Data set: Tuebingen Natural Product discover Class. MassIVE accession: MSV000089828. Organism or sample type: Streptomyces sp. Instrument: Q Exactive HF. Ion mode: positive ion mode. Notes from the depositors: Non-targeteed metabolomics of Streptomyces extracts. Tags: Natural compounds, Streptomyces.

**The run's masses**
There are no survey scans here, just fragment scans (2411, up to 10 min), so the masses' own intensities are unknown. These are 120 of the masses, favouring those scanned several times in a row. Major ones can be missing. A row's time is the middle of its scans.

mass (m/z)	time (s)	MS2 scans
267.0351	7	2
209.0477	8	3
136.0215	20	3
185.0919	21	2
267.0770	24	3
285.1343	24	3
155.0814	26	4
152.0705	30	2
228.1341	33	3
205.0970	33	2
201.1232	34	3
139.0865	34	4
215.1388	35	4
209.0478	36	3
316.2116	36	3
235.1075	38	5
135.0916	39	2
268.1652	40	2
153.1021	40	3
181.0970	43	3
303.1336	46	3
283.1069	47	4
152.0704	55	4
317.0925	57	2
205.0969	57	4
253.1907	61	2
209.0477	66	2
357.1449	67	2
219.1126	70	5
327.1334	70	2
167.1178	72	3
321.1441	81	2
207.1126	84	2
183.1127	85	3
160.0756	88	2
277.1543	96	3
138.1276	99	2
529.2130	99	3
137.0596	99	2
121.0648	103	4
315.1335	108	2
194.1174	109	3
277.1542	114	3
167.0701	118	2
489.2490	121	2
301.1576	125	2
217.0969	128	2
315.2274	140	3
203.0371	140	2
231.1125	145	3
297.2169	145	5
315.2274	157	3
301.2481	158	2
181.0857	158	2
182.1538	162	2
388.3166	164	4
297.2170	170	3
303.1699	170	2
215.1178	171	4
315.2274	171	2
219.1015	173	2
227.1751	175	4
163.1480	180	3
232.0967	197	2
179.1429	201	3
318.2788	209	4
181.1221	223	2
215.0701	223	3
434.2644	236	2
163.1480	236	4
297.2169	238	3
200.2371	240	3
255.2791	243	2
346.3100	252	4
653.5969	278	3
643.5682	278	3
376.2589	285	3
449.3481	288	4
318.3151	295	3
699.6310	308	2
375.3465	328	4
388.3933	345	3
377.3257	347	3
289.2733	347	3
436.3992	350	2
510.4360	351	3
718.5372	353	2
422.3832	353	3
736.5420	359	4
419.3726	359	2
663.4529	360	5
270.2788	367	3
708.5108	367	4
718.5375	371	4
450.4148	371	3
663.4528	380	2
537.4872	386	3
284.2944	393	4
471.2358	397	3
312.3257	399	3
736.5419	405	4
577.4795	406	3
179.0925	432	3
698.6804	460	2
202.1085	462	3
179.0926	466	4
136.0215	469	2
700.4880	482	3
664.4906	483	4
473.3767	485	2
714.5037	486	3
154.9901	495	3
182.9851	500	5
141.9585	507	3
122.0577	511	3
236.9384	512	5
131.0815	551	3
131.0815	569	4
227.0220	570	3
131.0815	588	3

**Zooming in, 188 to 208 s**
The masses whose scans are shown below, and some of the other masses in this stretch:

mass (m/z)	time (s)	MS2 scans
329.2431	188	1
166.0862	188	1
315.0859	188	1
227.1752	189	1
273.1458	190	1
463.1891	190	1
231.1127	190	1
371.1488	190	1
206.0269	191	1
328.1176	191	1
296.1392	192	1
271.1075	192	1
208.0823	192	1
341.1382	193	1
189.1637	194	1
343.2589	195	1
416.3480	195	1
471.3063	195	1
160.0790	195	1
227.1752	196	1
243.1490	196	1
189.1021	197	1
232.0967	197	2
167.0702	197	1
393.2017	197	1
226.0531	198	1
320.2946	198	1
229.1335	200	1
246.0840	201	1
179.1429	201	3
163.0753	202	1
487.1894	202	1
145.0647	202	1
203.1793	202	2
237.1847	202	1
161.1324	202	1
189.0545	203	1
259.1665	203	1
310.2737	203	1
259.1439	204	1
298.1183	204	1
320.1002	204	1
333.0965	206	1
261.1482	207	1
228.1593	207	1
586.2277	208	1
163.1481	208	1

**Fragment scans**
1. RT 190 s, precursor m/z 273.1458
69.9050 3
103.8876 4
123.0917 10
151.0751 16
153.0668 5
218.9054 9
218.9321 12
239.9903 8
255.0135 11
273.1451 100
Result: [M+Na]+ of C15H22O3; best candidate, uncertain: Gemfibrozil, Cc1ccc(C)c(OCCCC(C)(C)C(=O)O)c1.

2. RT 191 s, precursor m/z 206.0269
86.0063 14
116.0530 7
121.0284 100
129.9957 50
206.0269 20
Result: Ion C10H8NO2S+, likely [M+H]+ of C10H7NO2S; structure open. Likely class: Organooxygen compounds.
Possible structures for C10H7NO2S [M+H]+ (probability): (4-hydroxyphenyl)-(1,3-thiazol-2-yl)methanone, O=C(c1ccc(O)cc1)c1nccs1 0.44; (2-hydroxyphenyl)-(1,3-thiazol-2-yl)methanone, O=C(c1nccs1)c1ccccc1O 0.32; not listed 0.24
Fragment ions: 86.0063 C3H4NS+; 121.0284 C7H5O2+; 129.9957 C4H4NO2S+; 206.0269 C10H8NO2S+ (precursor)

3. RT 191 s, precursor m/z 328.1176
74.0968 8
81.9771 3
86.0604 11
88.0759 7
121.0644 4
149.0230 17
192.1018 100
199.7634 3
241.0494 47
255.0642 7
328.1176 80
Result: Best ion formula, uncertain: C18H18NO5+.
Fragment ions: 86.0604 C4H8NO+; 88.0759 C4H10NO+; 149.0230 C8H5O3+; 192.1018 C11H14NO2+; 241.0494 C14H9O4+; 328.1176 C18H18NO5+ (precursor)

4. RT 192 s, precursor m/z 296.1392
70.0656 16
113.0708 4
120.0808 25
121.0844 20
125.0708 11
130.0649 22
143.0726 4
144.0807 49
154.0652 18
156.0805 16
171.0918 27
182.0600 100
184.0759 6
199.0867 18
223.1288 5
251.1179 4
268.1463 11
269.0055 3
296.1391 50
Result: Ion C17H18N3O2+, likely [M+H]+ of C17H17N3O2; structure open.
Possible structures for C17H17N3O2 [M+H]+ (probability): O=C1C2Cc3c([nH]c4ccccc34)CN2C(=O)C2CCCN12 0.48; Cc1[nH]c2ccccc2c1C=C1NC(=O)C2CCCN2C1=O 0.05; O=C1C2Cc3c([nH]c4ccccc34)CN2C(=O)CN1C1CC1 0.04; not listed 0.43
Fragment ions: 70.0656 C4H8N+; 120.0808 C8H10N+; 125.0708 C6H9N2O+; 130.0649 C9H8N+; 144.0807 C10H10N+; 154.0652 C11H8N+; 156.0805 C11H10N+; 171.0918 C11H11N2+; 182.0600 C12H8NO+; 184.0759 C12H10NO+; 199.0867 C12H11N2O+; 251.1179 C16H15N2O+; 296.1391 C17H18N3O2+ (precursor)

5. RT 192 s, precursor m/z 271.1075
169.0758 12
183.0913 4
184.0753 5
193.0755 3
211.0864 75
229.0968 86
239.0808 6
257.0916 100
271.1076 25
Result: Ion C15H15N2O3+, likely [M+H]+ of C15H14N2O3; structure open.
Possible structures for C15H14N2O3 [M+H]+ (probability): Sphecoline C, COC(=O)c1cc2c([nH]c3ccccc32)c(C(C)O)n1 0.14; COC(=O)c1cc2c([nH]c3ccccc32)c(CCO)n1 (in silico) 0.04; not listed 0.82
Fragment ions: 169.0758 C11H9N2+; 184.0753 C12H10NO+; 211.0864 C13H11N2O+; 229.0968 C13H13N2O2+; 239.0808 C14H11N2O2+; 257.0916 C14H13N2O3+; 271.1076 C15H15N2O3+ (precursor)

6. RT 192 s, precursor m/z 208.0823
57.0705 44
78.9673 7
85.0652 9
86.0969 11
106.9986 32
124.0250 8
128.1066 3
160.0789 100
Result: Ion C8H18NOS2+, likely [M+H]+ of C8H17NOS2; structure open.
Fragment ions: 57.0705 C4H9+; 78.9673 CH3S2+; 85.0652 C5H9O+; 86.0969 C5H12N+; 106.9986 C3H7S2+; 124.0250 C3H10NS2+; 160.0789 C7H14NOS+

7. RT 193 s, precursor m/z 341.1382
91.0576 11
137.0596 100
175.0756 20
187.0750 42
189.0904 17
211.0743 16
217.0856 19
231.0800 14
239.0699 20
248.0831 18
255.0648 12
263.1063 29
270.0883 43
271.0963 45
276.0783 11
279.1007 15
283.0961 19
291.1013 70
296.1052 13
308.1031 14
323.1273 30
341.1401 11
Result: The ion is C20H21O5+.
Fragment ions: 137.0596 C8H9O2+; 175.0756 C11H11O2+; 187.0750 C12H11O2+; 189.0904 C12H13O2+; 217.0856 C13H13O3+; 231.0800 C17H11O+; 239.0699 C15H11O3+; 248.0831 C17H12O2+•; 255.0648 C15H11O4+; 263.1063 C18H15O2+; 270.0883 C16H14O4+•; 271.0963 C16H15O4+; 276.0783 C18H12O3+•; 279.1007 C18H15O3+; 283.0961 C17H15O4+; 291.1013 C19H15O3+; 296.1052 C18H16O4+•; 323.1273 C20H19O4+; 341.1401 C20H21O5+ (precursor)

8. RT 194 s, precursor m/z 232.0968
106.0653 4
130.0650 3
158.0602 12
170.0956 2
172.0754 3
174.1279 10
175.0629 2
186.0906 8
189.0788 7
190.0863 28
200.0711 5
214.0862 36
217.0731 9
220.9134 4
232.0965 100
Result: Ion C13H14NO3+, likely [M+H]+ of C13H13NO3; structure open.
Fragment ions: 106.0653 C7H8N+; 130.0650 C9H8N+; 158.0602 C10H8NO+; 170.0956 C12H12N+; 172.0754 C11H10NO+; 186.0906 C12H12NO+; 189.0788 C11H11NO2+•; 190.0863 C11H12NO2+; 200.0711 C12H10NO2+; 214.0862 C13H12NO2+; 217.0731 C12H11NO3+•; 232.0965 C13H14NO3+ (precursor)

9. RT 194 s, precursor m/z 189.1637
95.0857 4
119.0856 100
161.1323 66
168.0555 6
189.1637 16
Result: The ion is C14H21+.
Fragment ions: 119.0856 C9H11+; 161.1323 C12H17+; 189.1637 C14H21+ (precursor)

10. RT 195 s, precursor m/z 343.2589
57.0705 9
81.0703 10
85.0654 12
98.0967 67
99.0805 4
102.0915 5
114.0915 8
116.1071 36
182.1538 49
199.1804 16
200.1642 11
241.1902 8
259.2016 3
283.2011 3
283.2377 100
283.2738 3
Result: Ion C18H35N2O4+, likely [M+H]+ of C18H34N2O4; structure open.
Fragment ions: 57.0705 C4H9+; 81.0703 C6H9+; 85.0654 C5H9O+; 98.0967 C6H12N+; 99.0805 C6H11O+; 102.0915 C5H12NO+; 114.0915 C6H12NO+; 116.1071 C6H14NO+; 182.1538 C11H20NO+; 199.1804 C11H23N2O+; 200.1642 C11H22NO2+; 241.1902 C13H25N2O2+; 283.2377 C16H31N2O2+

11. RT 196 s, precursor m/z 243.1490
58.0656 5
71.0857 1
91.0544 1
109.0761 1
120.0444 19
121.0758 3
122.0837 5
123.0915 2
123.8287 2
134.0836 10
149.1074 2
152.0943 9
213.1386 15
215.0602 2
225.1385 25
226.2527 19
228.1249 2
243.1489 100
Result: Ion C15H19N2O+, likely [M+H]+ of C15H18N2O; structure open.
Fragment ions: 58.0656 C3H8N+; 71.0857 C5H11+; 91.0544 C7H7+; 109.0761 C6H9N2+; 120.0444 C7H6NO+; 121.0758 C7H9N2+; 122.0837 C7H10N2+•; 123.0915 C7H11N2+; 134.0836 C8H10N2+•; 149.1074 C9H13N2+; 152.0943 C8H12N2O+•; 213.1386 C14H17N2+; 225.1385 C15H17N2+; 243.1489 C15H19N2O+ (precursor)

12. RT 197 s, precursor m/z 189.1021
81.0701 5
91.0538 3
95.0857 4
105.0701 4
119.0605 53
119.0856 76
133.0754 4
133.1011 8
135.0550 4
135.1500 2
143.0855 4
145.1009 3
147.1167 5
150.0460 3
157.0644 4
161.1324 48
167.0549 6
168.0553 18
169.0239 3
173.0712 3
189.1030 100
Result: The ion is C11H13N2O+.
Fragment ions: 81.0701 C6H9+; 95.0857 C7H11+; 105.0701 C8H9+; 119.0605 C7H7N2+; 119.0856 C9H11+; 133.0754 C8H9N2+; 133.1011 C10H13+; 135.0550 C7H7N2O+; 189.1030 C11H13N2O+ (precursor)

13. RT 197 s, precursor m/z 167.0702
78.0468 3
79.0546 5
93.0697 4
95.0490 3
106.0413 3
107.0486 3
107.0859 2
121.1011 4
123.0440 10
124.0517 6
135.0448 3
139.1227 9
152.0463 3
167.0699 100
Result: The ion is C9H11O3+.
Possible structures for C9H12O4 [M+H-H2O]+ (probability): COc1cc(CO)cc(OC)c1O 0.28; not listed 0.72
Fragment ions: 78.0468 C6H6+•; 79.0546 C6H7+; 93.0697 C7H9+; 95.0490 C6H7O+; 106.0413 C7H6O+•; 107.0486 C7H7O+; 123.0440 C7H7O2+; 124.0517 C7H8O2+•; 135.0448 C8H7O2+; 152.0463 C8H8O3+•; 167.0699 C9H11O3+ (precursor)

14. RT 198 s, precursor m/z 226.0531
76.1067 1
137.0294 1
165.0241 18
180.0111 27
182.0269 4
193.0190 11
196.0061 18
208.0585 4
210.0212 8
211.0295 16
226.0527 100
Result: Ion C10H12NO3S+, likely [M+H]+ of C10H11NO3S; structure open.
Possible structures for C10H11NO3S [M+H]+ (probability): 5,6,7-trimethoxy-1,3-benzothiazole, COc1cc2ncsc2c(OC)c1OC 0.12; not listed 0.88
Fragment ions: 165.0241 C8H7NOS+•; 180.0111 C8H6NO2S+; 182.0269 C8H8NO2S+; 193.0190 C9H7NO2S+•; 196.0061 C8H6NO3S+; 210.0212 C9H8NO3S+; 211.0295 C9H9NO3S+•; 226.0527 C10H12NO3S+ (precursor)

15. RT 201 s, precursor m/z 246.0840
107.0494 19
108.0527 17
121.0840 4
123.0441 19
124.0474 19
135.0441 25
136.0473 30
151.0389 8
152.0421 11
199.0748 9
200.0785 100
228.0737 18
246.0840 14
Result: Best ion formula, uncertain: C14H13O4+. The selected precursor is its M+1 isotope peak.

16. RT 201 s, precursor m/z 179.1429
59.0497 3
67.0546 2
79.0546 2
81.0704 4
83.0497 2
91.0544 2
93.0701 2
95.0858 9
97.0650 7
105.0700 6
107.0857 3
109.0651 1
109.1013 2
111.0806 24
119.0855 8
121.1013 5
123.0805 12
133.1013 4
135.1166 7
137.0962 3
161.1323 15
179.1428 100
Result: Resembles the [M+H-2H2O]+ spectrum of 10-Hydroxydecanoic acid (O=C(O)CCCCCCCCCO, m/z 153.1274); the precursor differs by +C2H2. That gives C12H19O+. Probably C2H2 more (two carbons and a double bond); the site is not known. The link is tentative.
Fragment ions: 59.0497 C3H7O+; 67.0546 C5H7+; 79.0546 C6H7+; 81.0704 C6H9+; 83.0497 C5H7O+; 91.0544 C7H7+; 93.0701 C7H9+; 95.0858 C7H11+; 97.0650 C6H9O+; 105.0700 C8H9+; 107.0857 C8H11+; 109.0651 C7H9O+; 109.1013 C8H13+; 111.0806 C7H11O+; 119.0855 C9H11+; 121.1013 C9H13+; 123.0805 C8H11O+; 133.1013 C10H13+; 135.1166 C10H15+; 137.0962 C9H13O+; 161.1323 C12H17+; 179.1428 C12H19O+ (precursor)

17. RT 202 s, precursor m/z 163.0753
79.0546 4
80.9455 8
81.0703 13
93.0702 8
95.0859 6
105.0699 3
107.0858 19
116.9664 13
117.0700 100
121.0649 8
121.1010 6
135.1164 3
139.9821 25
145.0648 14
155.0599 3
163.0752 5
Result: The ion is C10H11O2+.
Fragment ions: 81.0703 C6H9+; 93.0702 C7H9+; 107.0858 C8H11+; 117.0700 C9H9+; 121.0649 C8H9O+; 145.0648 C10H9O+; 163.0752 C10H11O2+ (precursor)

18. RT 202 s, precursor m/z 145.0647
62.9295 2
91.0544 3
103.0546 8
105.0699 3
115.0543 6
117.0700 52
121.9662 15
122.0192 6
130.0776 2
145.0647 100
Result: The ion is C10H9O+.
Fragment ions: 91.0544 C7H7+; 103.0546 C8H7+; 115.0543 C9H7+; 117.0700 C9H9+; 145.0647 C10H9O+ (precursor)

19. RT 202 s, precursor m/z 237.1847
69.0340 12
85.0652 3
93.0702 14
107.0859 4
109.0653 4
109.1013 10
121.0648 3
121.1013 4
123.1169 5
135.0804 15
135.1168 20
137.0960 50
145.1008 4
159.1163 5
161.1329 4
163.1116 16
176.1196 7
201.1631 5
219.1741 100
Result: The ion is C15H25O2+.
Fragment ions: 69.0340 C4H5O+; 93.0702 C7H9+; 109.0653 C7H9O+; 109.1013 C8H13+; 121.1013 C9H13+; 123.1169 C9H15+; 135.0804 C9H11O+; 135.1168 C10H15+; 137.0960 C9H13O+; 159.1163 C12H15+; 163.1116 C11H15O+; 201.1631 C15H21+; 219.1741 C15H23O+

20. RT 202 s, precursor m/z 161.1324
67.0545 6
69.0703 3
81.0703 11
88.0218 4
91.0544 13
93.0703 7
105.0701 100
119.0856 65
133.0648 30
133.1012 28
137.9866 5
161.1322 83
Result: The ion is C12H17+.
Fragment ions: 67.0545 C5H7+; 81.0703 C6H9+; 91.0544 C7H7+; 93.0703 C7H9+; 105.0701 C8H9+; 119.0856 C9H11+; 133.1012 C10H13+; 161.1322 C12H17+ (precursor)

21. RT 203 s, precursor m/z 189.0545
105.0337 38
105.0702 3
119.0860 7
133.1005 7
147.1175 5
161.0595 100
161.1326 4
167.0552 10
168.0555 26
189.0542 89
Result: The ion is C11H9O3+.
Possible structures for C11H8O3 [M+H]+ (probability): Phthiocol, CC1=C(O)c2ccccc2C(=O)C1=O 0.22; 2-Methoxy-1,4-naphthoquinone, COC1=CC(=O)c2ccccc2C1=O 0.09; not listed 0.69
Fragment ions: 105.0337 C7H5O+; 161.0595 C10H9O2+; 189.0542 C11H9O3+ (precursor)

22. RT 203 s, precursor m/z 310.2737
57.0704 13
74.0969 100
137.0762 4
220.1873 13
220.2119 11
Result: The ion is C19H36NO2+.
Fragment ions: 57.0704 C4H9+; 74.0969 C4H12N+

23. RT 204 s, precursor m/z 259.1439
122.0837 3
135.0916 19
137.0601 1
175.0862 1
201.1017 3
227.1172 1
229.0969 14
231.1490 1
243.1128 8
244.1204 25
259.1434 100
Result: Ion C15H19N2O2+, likely [M+H]+ of C15H18N2O2; structure open.
Fragment ions: 122.0837 C7H10N2+•; 135.0916 C8H11N2+; 201.1017 C12H13N2O+; 227.1172 C14H15N2O+; 229.0969 C13H13N2O2+; 231.1490 C14H19N2O+; 243.1128 C14H15N2O2+; 244.1204 C14H16N2O2+•; 259.1434 C15H19N2O2+ (precursor)

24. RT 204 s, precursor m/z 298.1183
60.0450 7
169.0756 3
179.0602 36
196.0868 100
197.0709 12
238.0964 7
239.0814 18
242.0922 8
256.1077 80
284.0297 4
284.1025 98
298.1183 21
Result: Ion C16H16N3O3+, likely [M+H]+ of C16H15N3O3; structure open.
Possible structures for C16H15N3O3 [M+H]+ (probability): COC(=O)c1cc2c([nH]c3ccccc32)c(CNC(C)=O)n1 (in silico) 0.16; COC(=O)c1cc2c([nH]c3ccc(NC(C)=O)cc32)c(C)n1 0.10; COC(=O)c1cc(C#CCNC(C)=O)c2cccc(N)c2n1 0.04; not listed 0.70
Fragment ions: 60.0450 C2H6NO+; 179.0602 C12H7N2+; 196.0868 C12H10N3+; 197.0709 C12H9N2O+; 239.0814 C14H11N2O2+; 242.0922 C13H12N3O2+; 256.1077 C14H14N3O2+; 284.1025 C15H14N3O3+; 298.1183 C16H16N3O3+ (precursor)

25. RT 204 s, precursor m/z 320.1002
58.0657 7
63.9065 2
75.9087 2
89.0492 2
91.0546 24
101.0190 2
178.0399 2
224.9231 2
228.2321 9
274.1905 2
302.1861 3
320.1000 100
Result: Appears at about the same time as scan 24, and together they fit one molecule, C16H15N3O3, as [M+H]+ there and [M+Na]+ here. The ion is then C16H15N3NaO3+.
Fragment ions: 58.0657 C3H8N+; 91.0546 C7H7+; 320.1000 C16H15N3NaO3+ (precursor)

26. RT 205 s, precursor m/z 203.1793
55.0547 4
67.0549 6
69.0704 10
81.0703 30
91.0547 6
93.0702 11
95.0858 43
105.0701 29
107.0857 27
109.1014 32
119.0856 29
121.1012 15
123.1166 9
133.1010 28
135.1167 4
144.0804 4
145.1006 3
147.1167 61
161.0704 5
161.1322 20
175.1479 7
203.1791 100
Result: The ion is C15H23+.
Fragment ions: 55.0547 C4H7+; 67.0549 C5H7+; 69.0704 C5H9+; 81.0703 C6H9+; 91.0547 C7H7+; 93.0702 C7H9+; 95.0858 C7H11+; 105.0701 C8H9+; 107.0857 C8H11+; 109.1014 C8H13+; 119.0856 C9H11+; 121.1012 C9H13+; 123.1166 C9H15+; 133.1010 C10H13+; 135.1167 C10H15+; 145.1006 C11H13+; 147.1167 C11H15+; 161.1322 C12H17+; 175.1479 C13H19+; 203.1791 C15H23+ (precursor)

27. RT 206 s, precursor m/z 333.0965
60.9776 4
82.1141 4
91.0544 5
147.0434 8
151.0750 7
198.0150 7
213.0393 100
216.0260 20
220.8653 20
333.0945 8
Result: Ion C17H17O7+, likely [M+H]+ of C17H16O7; structure open.
Possible structures for C17H16O7 [M+H]+ (probability): 2,5,7-trihydroxy-6,8-dimethoxy-2-phenyl-3H-chromen-4-one, COc1c(O)c(OC)c2c(c1O)C(=O)CC(O)(c1ccccc1)O2 0.06; COc1c(O)c(OC)c2c(c1O)C(=O)CC(c1ccc(O)cc1)O2 0.06; 2,5,6-trihydroxy-7,8-dimethoxy-2-phenyl-3H-chromen-4-one, COc1c(O)c(O)c2c(c1OC)OC(O)(c1ccccc1)CC2=O 0.03; not listed 0.85
Fragment ions: 91.0544 C7H7+; 147.0434 C9H7O2+; 151.0750 C9H11O2+; 213.0393 C9H9O6+; 216.0260 C8H8O7+•; 333.0945 C17H17O7+ (precursor)

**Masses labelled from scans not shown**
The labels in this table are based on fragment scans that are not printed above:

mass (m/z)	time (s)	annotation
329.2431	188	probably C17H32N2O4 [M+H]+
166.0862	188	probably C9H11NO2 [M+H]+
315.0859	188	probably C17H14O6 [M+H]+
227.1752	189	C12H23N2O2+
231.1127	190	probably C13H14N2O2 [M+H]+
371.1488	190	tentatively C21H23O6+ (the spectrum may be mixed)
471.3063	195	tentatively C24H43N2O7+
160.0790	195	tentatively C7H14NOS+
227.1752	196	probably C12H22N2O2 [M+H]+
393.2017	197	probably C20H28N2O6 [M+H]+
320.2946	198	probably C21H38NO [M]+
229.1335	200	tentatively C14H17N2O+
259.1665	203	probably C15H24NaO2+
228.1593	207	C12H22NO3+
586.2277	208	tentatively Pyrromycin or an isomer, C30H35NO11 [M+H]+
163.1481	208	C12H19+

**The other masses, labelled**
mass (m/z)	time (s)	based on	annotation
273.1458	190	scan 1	tentatively Gemfibrozil, C15H22O3 [M+Na]+
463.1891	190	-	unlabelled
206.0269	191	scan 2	probably C10H7NO2S [M+H]+
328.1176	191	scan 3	tentatively C18H18NO5+
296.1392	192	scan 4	probably C17H17N3O2 [M+H]+
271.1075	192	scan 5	probably C15H14N2O3 [M+H]+
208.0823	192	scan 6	probably C8H17NOS2 [M+H]+
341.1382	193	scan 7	C20H21O5+
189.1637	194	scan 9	C14H21+
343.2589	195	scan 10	probably C18H34N2O4 [M+H]+
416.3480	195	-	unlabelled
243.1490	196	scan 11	probably C15H18N2O [M+H]+
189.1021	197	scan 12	C11H13N2O+
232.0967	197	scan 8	probably C13H13NO3 [M+H]+
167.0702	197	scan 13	C9H11O3+
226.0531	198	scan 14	probably C10H11NO3S [M+H]+
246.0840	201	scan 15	perhaps an isotope peak of C14H13O4+
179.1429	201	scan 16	C12H19O+
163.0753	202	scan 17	C10H11O2+
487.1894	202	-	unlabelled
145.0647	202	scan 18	C10H9O+
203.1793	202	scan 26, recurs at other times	C15H23+ (perhaps background, or a peak's tail)
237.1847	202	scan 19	C15H25O2+
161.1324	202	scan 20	C12H17+
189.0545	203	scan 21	C11H9O3+
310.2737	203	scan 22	C19H36NO2+
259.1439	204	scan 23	probably C15H18N2O2 [M+H]+
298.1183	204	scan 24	probably C16H15N3O3 [M+H]+
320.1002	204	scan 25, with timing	probably [M+Na]+ of the molecule that gives 298.1183 (C16H15N3O3)
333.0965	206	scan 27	probably C17H16O7 [M+H]+
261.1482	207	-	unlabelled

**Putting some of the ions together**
- At 204 s, 2 masses probably come from one molecule, C16H15N3O3: 298.1183 [M+H]+ and 320.1002 [M+Na]+.